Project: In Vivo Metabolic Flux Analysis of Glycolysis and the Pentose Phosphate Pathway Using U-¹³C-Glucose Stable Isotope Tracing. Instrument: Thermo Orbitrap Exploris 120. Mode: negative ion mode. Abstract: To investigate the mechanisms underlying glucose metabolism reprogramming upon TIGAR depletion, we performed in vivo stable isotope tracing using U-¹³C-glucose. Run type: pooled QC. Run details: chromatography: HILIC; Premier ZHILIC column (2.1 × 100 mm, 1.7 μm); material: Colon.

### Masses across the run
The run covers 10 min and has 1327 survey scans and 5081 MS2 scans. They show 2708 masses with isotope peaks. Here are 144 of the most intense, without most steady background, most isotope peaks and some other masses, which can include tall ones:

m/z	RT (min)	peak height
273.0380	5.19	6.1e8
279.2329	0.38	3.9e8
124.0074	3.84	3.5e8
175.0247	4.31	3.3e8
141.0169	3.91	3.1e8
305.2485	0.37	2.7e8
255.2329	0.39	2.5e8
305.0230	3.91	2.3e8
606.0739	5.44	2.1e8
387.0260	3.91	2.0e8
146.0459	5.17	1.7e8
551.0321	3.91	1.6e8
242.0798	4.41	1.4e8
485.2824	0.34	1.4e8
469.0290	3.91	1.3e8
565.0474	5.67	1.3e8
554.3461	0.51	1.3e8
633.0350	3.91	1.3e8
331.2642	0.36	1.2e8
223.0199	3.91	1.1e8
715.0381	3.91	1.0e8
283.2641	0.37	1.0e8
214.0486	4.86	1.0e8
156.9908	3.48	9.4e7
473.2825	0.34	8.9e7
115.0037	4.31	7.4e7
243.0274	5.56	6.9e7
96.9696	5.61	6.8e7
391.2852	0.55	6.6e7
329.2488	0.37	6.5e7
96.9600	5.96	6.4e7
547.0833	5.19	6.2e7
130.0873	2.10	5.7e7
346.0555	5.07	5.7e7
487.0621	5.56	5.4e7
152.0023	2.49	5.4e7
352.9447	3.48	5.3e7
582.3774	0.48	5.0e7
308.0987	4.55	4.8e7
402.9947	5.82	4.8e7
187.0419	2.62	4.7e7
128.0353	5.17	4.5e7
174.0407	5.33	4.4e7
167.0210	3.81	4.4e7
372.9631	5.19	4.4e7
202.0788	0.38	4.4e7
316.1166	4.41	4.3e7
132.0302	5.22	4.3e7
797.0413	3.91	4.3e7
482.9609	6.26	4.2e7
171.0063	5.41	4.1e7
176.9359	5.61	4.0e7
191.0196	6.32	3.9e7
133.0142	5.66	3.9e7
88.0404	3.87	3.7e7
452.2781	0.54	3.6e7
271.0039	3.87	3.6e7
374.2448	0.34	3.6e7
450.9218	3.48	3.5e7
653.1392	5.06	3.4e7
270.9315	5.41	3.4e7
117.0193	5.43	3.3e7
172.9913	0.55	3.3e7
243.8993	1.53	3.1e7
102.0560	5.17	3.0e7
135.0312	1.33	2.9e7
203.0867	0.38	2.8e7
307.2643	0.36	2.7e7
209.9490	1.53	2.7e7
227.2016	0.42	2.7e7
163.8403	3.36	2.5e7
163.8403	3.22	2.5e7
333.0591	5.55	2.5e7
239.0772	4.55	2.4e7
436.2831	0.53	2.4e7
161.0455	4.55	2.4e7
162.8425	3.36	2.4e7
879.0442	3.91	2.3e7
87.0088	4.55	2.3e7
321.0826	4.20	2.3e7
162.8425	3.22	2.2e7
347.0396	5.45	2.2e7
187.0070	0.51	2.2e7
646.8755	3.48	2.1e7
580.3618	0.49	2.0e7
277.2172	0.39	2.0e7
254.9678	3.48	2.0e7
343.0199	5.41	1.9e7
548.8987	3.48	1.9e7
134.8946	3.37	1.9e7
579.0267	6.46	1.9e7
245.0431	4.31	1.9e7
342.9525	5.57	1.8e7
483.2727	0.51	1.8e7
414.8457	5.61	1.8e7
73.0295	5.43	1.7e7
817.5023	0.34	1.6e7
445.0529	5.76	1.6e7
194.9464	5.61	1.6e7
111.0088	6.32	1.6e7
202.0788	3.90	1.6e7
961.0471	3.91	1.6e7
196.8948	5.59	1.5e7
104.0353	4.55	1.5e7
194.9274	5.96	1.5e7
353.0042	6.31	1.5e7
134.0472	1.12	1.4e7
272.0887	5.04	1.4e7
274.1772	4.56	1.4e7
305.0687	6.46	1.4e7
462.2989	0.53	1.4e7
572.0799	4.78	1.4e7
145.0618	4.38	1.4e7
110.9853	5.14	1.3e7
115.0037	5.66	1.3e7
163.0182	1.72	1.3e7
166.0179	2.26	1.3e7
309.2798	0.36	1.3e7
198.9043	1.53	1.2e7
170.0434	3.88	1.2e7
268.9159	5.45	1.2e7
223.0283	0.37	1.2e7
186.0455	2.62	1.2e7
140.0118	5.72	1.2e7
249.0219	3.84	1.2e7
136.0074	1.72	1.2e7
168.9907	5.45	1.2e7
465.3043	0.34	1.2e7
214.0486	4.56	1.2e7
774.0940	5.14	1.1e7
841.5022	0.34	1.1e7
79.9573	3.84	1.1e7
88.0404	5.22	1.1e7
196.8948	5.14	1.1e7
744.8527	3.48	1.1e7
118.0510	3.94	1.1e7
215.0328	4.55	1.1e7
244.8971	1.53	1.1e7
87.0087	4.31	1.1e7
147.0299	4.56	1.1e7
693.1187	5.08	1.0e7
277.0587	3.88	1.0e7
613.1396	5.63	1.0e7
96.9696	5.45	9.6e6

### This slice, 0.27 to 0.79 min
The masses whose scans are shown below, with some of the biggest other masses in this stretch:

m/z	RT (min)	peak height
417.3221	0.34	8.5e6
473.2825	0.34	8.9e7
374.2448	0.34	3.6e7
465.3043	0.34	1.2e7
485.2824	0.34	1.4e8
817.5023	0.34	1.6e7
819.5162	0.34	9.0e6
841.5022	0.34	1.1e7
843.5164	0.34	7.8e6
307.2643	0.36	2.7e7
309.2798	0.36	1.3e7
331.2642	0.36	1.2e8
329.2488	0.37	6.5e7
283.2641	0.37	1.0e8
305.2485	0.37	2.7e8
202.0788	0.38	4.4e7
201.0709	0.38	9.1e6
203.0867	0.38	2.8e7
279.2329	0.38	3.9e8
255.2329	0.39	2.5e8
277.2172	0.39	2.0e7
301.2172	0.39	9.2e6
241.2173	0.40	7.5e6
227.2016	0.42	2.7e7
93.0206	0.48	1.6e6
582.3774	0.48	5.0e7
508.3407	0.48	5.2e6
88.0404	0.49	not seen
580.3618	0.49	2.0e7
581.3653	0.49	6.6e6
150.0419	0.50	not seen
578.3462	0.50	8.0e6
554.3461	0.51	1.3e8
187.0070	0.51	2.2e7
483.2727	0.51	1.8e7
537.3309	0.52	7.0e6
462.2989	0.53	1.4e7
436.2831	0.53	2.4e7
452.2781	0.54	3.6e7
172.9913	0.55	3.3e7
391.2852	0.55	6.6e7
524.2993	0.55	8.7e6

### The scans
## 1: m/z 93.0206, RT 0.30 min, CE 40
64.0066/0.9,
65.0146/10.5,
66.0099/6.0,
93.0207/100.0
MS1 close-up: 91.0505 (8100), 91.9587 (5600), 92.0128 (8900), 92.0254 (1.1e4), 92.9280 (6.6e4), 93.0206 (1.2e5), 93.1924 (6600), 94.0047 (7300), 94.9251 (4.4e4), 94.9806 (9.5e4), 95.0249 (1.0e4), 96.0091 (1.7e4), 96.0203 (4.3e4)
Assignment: C3HN4-; most likely C3H2N4 as [M-H]-. No structure assigned.

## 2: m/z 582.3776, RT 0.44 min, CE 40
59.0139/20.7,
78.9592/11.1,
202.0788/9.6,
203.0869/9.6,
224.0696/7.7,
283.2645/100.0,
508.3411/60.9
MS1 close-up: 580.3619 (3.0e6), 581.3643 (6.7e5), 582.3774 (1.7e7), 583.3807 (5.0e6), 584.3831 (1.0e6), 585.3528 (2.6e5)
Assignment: C26H54NO7P, seen as [M+CH3COO]-: LPC 18:0.
Peak formulas, by exact mass:
- 78.9592 O3P-
- 224.0696 C7H15NO5P-
- 283.2645 C18H35O2-
- 508.3411 C25H51NO7P- (loss of C3H6O2)

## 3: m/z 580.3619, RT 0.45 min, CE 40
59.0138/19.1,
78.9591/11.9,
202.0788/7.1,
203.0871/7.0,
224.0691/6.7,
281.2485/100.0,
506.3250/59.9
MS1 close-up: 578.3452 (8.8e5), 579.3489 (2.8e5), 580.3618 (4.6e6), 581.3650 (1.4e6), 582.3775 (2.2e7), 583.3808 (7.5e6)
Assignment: The ion is C28H55NO9P-. Estimated probability 1.00. Class: Glycerophospholipids.
Peak formulas, by exact mass:
- 59.0138 C2H3O2-
- 78.9591 O3P-
- 224.0691 C7H15NO5P-
- 281.2485 C18H33O2-
- 506.3250 C25H49NO7P- (loss of C3H6O2)

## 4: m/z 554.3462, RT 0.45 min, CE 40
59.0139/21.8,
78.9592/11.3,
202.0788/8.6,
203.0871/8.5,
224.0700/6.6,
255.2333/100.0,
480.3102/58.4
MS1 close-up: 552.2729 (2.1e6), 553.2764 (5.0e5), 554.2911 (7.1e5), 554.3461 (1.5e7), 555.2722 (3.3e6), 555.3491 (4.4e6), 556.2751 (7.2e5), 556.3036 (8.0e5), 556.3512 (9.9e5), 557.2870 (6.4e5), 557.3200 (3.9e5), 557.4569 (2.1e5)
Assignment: The ion is C26H53NO9P-. Estimated probability 1.00. Class: Glycerophospholipids.
Peak formulas, by exact mass:
- 59.0139 C2H3O2-
- 78.9592 O3P-
- 224.0700 C7H15NO5P-
- 255.2333 C16H31O2-
- 480.3102 C23H47NO7P- (loss of C3H6O2)

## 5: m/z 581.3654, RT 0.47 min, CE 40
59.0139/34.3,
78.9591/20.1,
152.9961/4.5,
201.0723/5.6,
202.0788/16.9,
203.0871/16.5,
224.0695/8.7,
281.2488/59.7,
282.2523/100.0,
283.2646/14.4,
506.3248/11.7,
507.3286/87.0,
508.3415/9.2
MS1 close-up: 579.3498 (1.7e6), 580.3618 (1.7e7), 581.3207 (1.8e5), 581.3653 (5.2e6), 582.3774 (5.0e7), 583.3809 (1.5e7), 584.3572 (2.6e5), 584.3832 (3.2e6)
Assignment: The ion is C28H55NO9P-. The selected precursor is its M+1 isotope peak.

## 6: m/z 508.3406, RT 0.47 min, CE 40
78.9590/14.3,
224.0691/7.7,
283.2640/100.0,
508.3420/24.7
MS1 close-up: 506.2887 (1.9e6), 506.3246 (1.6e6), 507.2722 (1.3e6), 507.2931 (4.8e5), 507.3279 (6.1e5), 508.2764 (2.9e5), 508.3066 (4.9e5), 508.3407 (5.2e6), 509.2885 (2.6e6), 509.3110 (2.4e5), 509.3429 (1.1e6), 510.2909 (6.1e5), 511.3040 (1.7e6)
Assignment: Comes out with scan 2, whose fragments include this mass, so it may be a piece formed before the scan. Without that clue: The ion is C25H51NO7P-. Estimated probability 1.00. Class: Glycerophospholipids.
Peak formulas, by exact mass:
- 78.9590 O3P-
- 224.0691 C7H15NO5P-
- 283.2640 C18H35O2-
- 508.3420 precursor

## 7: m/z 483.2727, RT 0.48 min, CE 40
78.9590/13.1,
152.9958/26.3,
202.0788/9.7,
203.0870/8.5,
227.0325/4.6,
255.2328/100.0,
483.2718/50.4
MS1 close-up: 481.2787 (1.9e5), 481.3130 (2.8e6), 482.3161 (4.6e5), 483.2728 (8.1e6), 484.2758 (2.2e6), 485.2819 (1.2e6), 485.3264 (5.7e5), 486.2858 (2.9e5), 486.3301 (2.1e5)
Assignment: LPG 16:0, C22H45O9P, [M-H]-; lysophosphatidylglycerol by its class-specific fragments. The spectrum gives chain length, not branching or attachment site.
Peak formulas, by exact mass:
- 78.9590 O3P-
- 152.9958 C3H6O5P-
- 227.0325 C6H12O7P-
- 255.2328 C16H31O2-
- 483.2718 precursor

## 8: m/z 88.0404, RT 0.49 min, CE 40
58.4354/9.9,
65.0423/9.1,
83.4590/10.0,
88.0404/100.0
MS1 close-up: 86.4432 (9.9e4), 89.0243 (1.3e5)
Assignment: Best ion formula, uncertain: C3H6NO2-. A better scan would help confirm this.

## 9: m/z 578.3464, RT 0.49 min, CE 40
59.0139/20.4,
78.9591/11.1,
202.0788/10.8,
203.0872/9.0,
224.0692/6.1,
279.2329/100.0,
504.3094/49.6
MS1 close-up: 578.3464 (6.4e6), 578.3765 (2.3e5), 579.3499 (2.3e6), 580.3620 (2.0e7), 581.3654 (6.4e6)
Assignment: Probably LPC 18:2, C26H50NO7P, as [M+CH3COO]-. Estimated probability 0.87.
Peak formulas, by exact mass:
- 59.0139 C2H3O2-
- 78.9591 O3P-
- 224.0692 C7H15NO5P-
- 279.2329 C18H31O2-
- 504.3094 C25H47NO7P- (loss of C3H6O2)

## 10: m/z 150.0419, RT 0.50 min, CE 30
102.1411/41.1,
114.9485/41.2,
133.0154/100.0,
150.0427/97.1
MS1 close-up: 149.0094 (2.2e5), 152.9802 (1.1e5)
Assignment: C5H4N5O-; most likely C5H5N5O as [M-H]-. No structure assigned. Estimated probability 0.87.
Possible structures for C5H5N5O [M-H]- (probability):
- guanine, Nc1nc(O)c2[nH]cnc2n1, p=34%
- 8-Oxo-adenine, Nc1ncnc2nc(O)[nH]c12, p=7%
- 2-amino-1,4-dihydropurin-6-one, NC1=NC2N=CN=C2C(=O)N1, p=4%
- not listed, p=55%

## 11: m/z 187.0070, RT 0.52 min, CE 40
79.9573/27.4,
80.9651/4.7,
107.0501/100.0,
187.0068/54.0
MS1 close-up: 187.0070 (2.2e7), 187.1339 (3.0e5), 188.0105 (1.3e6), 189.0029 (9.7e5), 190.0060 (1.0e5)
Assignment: [M-H]- of C7H8O4S, probably p-Cresol sulfate, Cc1ccc(OS(=O)(=O)O)cc1. Estimated probability 0.74. Class: Organic sulfuric acids and derivatives.
Possible structures for C7H8O4S [M-H]- (probability):
- p-Cresol sulfate, Cc1ccc(OS(=O)(=O)O)cc1, p=74%
- o-cresol sulfate, Cc1ccccc1OS(=O)(=O)O, p=5%
- not listed, p=21%
Peak formulas, by exact mass:
- 80.9651 HO3S-
- 107.0501 C7H7O- (loss of SO3)
- 187.0068 precursor

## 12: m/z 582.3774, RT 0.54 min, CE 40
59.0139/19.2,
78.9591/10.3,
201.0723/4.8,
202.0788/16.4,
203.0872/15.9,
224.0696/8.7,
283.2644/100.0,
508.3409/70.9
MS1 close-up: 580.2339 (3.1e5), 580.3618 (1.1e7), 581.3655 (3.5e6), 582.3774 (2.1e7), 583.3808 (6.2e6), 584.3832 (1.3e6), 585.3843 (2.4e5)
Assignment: [M+CH3COO]- of C26H54NO7P. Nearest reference: LPC 18:0; the fit is partial.
Peak formulas, by exact mass:
- 78.9591 O3P-
- 224.0696 C7H15NO5P-
- 283.2644 C18H35O2-
- 508.3409 C25H51NO7P- (loss of C3H6O2)

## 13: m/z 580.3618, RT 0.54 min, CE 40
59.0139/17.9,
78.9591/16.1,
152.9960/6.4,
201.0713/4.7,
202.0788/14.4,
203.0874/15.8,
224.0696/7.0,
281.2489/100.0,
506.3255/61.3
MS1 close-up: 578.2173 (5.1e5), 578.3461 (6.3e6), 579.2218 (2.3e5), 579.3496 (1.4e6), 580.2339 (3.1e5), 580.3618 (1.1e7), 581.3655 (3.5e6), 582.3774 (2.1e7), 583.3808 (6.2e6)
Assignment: The ion is C28H55NO9P-. Estimated probability 0.99.
Peak formulas, by exact mass:
- 59.0139 C2H3O2-
- 78.9591 O3P-
- 152.9960 C3H6O5P-
- 224.0696 C7H15NO5P-
- 281.2489 C18H33O2-
- 506.3255 C25H49NO7P- (loss of C3H6O2)

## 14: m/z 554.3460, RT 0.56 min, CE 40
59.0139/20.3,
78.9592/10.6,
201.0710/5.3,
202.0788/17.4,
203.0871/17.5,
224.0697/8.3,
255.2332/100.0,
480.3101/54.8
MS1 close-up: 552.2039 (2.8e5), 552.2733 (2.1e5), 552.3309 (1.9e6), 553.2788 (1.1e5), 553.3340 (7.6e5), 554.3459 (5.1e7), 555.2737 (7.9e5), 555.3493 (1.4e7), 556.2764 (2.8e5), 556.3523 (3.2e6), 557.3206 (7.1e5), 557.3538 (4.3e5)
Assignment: The ion is C26H53NO9P-. Estimated probability 1.00.
Peak formulas, by exact mass:
- 59.0139 C2H3O2-
- 78.9592 O3P-
- 224.0697 C7H15NO5P-
- 255.2332 C16H31O2-
- 480.3101 C23H47NO7P- (loss of C3H6O2)

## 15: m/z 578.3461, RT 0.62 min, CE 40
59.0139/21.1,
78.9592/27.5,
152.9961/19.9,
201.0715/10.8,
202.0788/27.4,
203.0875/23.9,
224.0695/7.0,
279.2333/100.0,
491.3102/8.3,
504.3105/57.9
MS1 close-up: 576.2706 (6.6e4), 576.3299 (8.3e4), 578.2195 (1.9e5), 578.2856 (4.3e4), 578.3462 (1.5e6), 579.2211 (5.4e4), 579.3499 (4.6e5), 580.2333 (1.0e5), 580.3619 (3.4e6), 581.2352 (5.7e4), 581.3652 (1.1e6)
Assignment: Probably LPC 18:2, C26H50NO7P, as [M+CH3COO]-. Estimated probability 0.84.
Peak formulas, by exact mass:
- 59.0139 C2H3O2-
- 78.9592 O3P-
- 152.9961 C3H6O5P-
- 224.0695 C7H15NO5P-
- 279.2333 C18H31O2-
- 504.3105 C25H47NO7P- (loss of C3H6O2)

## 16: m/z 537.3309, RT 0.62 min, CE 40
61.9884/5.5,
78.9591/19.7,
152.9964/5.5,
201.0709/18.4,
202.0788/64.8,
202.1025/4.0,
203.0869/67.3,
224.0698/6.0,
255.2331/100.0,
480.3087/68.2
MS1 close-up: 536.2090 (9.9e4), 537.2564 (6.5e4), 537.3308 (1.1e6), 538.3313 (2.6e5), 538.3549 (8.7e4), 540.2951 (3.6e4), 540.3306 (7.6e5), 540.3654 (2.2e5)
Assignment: Ranked ion formulas (unconfirmed): C25H50N2O8P- 0.38.

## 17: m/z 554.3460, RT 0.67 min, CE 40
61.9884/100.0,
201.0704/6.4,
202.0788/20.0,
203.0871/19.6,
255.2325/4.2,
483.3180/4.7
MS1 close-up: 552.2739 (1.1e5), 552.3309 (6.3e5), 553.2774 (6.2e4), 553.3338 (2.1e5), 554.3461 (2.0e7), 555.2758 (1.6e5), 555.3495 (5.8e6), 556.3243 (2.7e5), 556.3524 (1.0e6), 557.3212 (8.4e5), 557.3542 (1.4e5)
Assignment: Best ion formula, uncertain: C26H53NO9P-. Estimated probability 0.62.
Peak formulas, by exact mass:
- 255.2325 C16H31O2-

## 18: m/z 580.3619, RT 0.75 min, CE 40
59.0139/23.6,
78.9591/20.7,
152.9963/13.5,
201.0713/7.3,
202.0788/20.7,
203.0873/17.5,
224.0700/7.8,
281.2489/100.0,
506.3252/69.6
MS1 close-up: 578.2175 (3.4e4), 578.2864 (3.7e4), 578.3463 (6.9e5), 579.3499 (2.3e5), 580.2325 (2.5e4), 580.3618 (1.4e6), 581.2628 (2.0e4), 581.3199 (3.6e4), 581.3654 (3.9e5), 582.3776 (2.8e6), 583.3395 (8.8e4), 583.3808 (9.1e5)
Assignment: Tentatively the lipid LPC 18:1 (C26H52NO7P, [M+CH3COO]-). Estimated probability 0.58.
Peak formulas, by exact mass:
- 59.0139 C2H3O2-
- 78.9591 O3P-
- 152.9963 C3H6O5P-
- 224.0700 C7H15NO5P-
- 281.2489 C18H33O2-
- 506.3252 C25H49NO7P- (loss of C3H6O2)

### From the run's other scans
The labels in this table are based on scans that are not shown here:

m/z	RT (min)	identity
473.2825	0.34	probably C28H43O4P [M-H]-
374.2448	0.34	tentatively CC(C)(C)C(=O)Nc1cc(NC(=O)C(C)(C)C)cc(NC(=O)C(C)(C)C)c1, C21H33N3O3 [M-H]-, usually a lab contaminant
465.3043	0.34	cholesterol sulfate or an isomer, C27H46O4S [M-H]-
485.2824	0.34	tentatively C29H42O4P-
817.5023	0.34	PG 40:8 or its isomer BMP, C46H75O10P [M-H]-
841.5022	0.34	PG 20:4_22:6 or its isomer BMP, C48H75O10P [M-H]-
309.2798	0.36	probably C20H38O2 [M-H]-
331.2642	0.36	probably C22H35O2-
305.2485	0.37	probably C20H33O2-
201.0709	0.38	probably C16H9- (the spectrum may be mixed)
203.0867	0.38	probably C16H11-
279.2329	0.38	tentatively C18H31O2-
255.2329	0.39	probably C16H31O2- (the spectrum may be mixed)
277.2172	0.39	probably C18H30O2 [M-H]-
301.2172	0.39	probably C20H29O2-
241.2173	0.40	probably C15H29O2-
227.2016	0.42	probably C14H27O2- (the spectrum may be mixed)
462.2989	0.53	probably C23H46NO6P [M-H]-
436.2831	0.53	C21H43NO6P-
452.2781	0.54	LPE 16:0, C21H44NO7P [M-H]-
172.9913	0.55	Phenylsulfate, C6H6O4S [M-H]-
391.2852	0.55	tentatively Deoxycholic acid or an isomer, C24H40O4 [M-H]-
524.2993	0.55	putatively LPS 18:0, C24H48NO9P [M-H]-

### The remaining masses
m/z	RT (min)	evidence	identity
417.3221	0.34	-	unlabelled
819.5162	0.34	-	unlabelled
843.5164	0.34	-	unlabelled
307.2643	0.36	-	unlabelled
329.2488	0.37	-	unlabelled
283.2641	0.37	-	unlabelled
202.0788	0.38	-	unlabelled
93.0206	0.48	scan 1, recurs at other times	probably C3H2N4 [M-H]- (perhaps background, or a peak's tail)
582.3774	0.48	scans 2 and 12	putatively LPC 18:0, C26H54NO7P [M+CH3COO]-
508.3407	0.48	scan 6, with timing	C25H51NO7P-, probably an in-source fragment of the molecule that gives 582.3774 (putatively LPC 18:0)
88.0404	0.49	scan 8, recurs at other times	tentatively C3H6NO2- (not in the survey scan, so doubtful) (perhaps background, or a peak's tail)
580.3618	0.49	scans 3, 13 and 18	tentatively LPC 18:1, C26H52NO7P [M+CH3COO]-
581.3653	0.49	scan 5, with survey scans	probably an isotope peak of 580.3618
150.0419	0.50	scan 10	probably C5H5N5O [M-H]- (not in the survey scan, so doubtful)
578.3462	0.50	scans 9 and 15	likely LPC 18:2, C26H50NO7P [M+CH3COO]-
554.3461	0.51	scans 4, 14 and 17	C26H53NO9P-
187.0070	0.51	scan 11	likely p-Cresol sulfate, C7H8O4S [M-H]-
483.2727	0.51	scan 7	LPG 16:0, C22H45O9P [M-H]-
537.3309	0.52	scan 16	unlabelled

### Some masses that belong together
- At 0.48 min, 2 masses probably come from one molecule, putatively LPC 18:0 (C26H54NO7P): 582.3774 [M+CH3COO]- and 508.3407 fragment.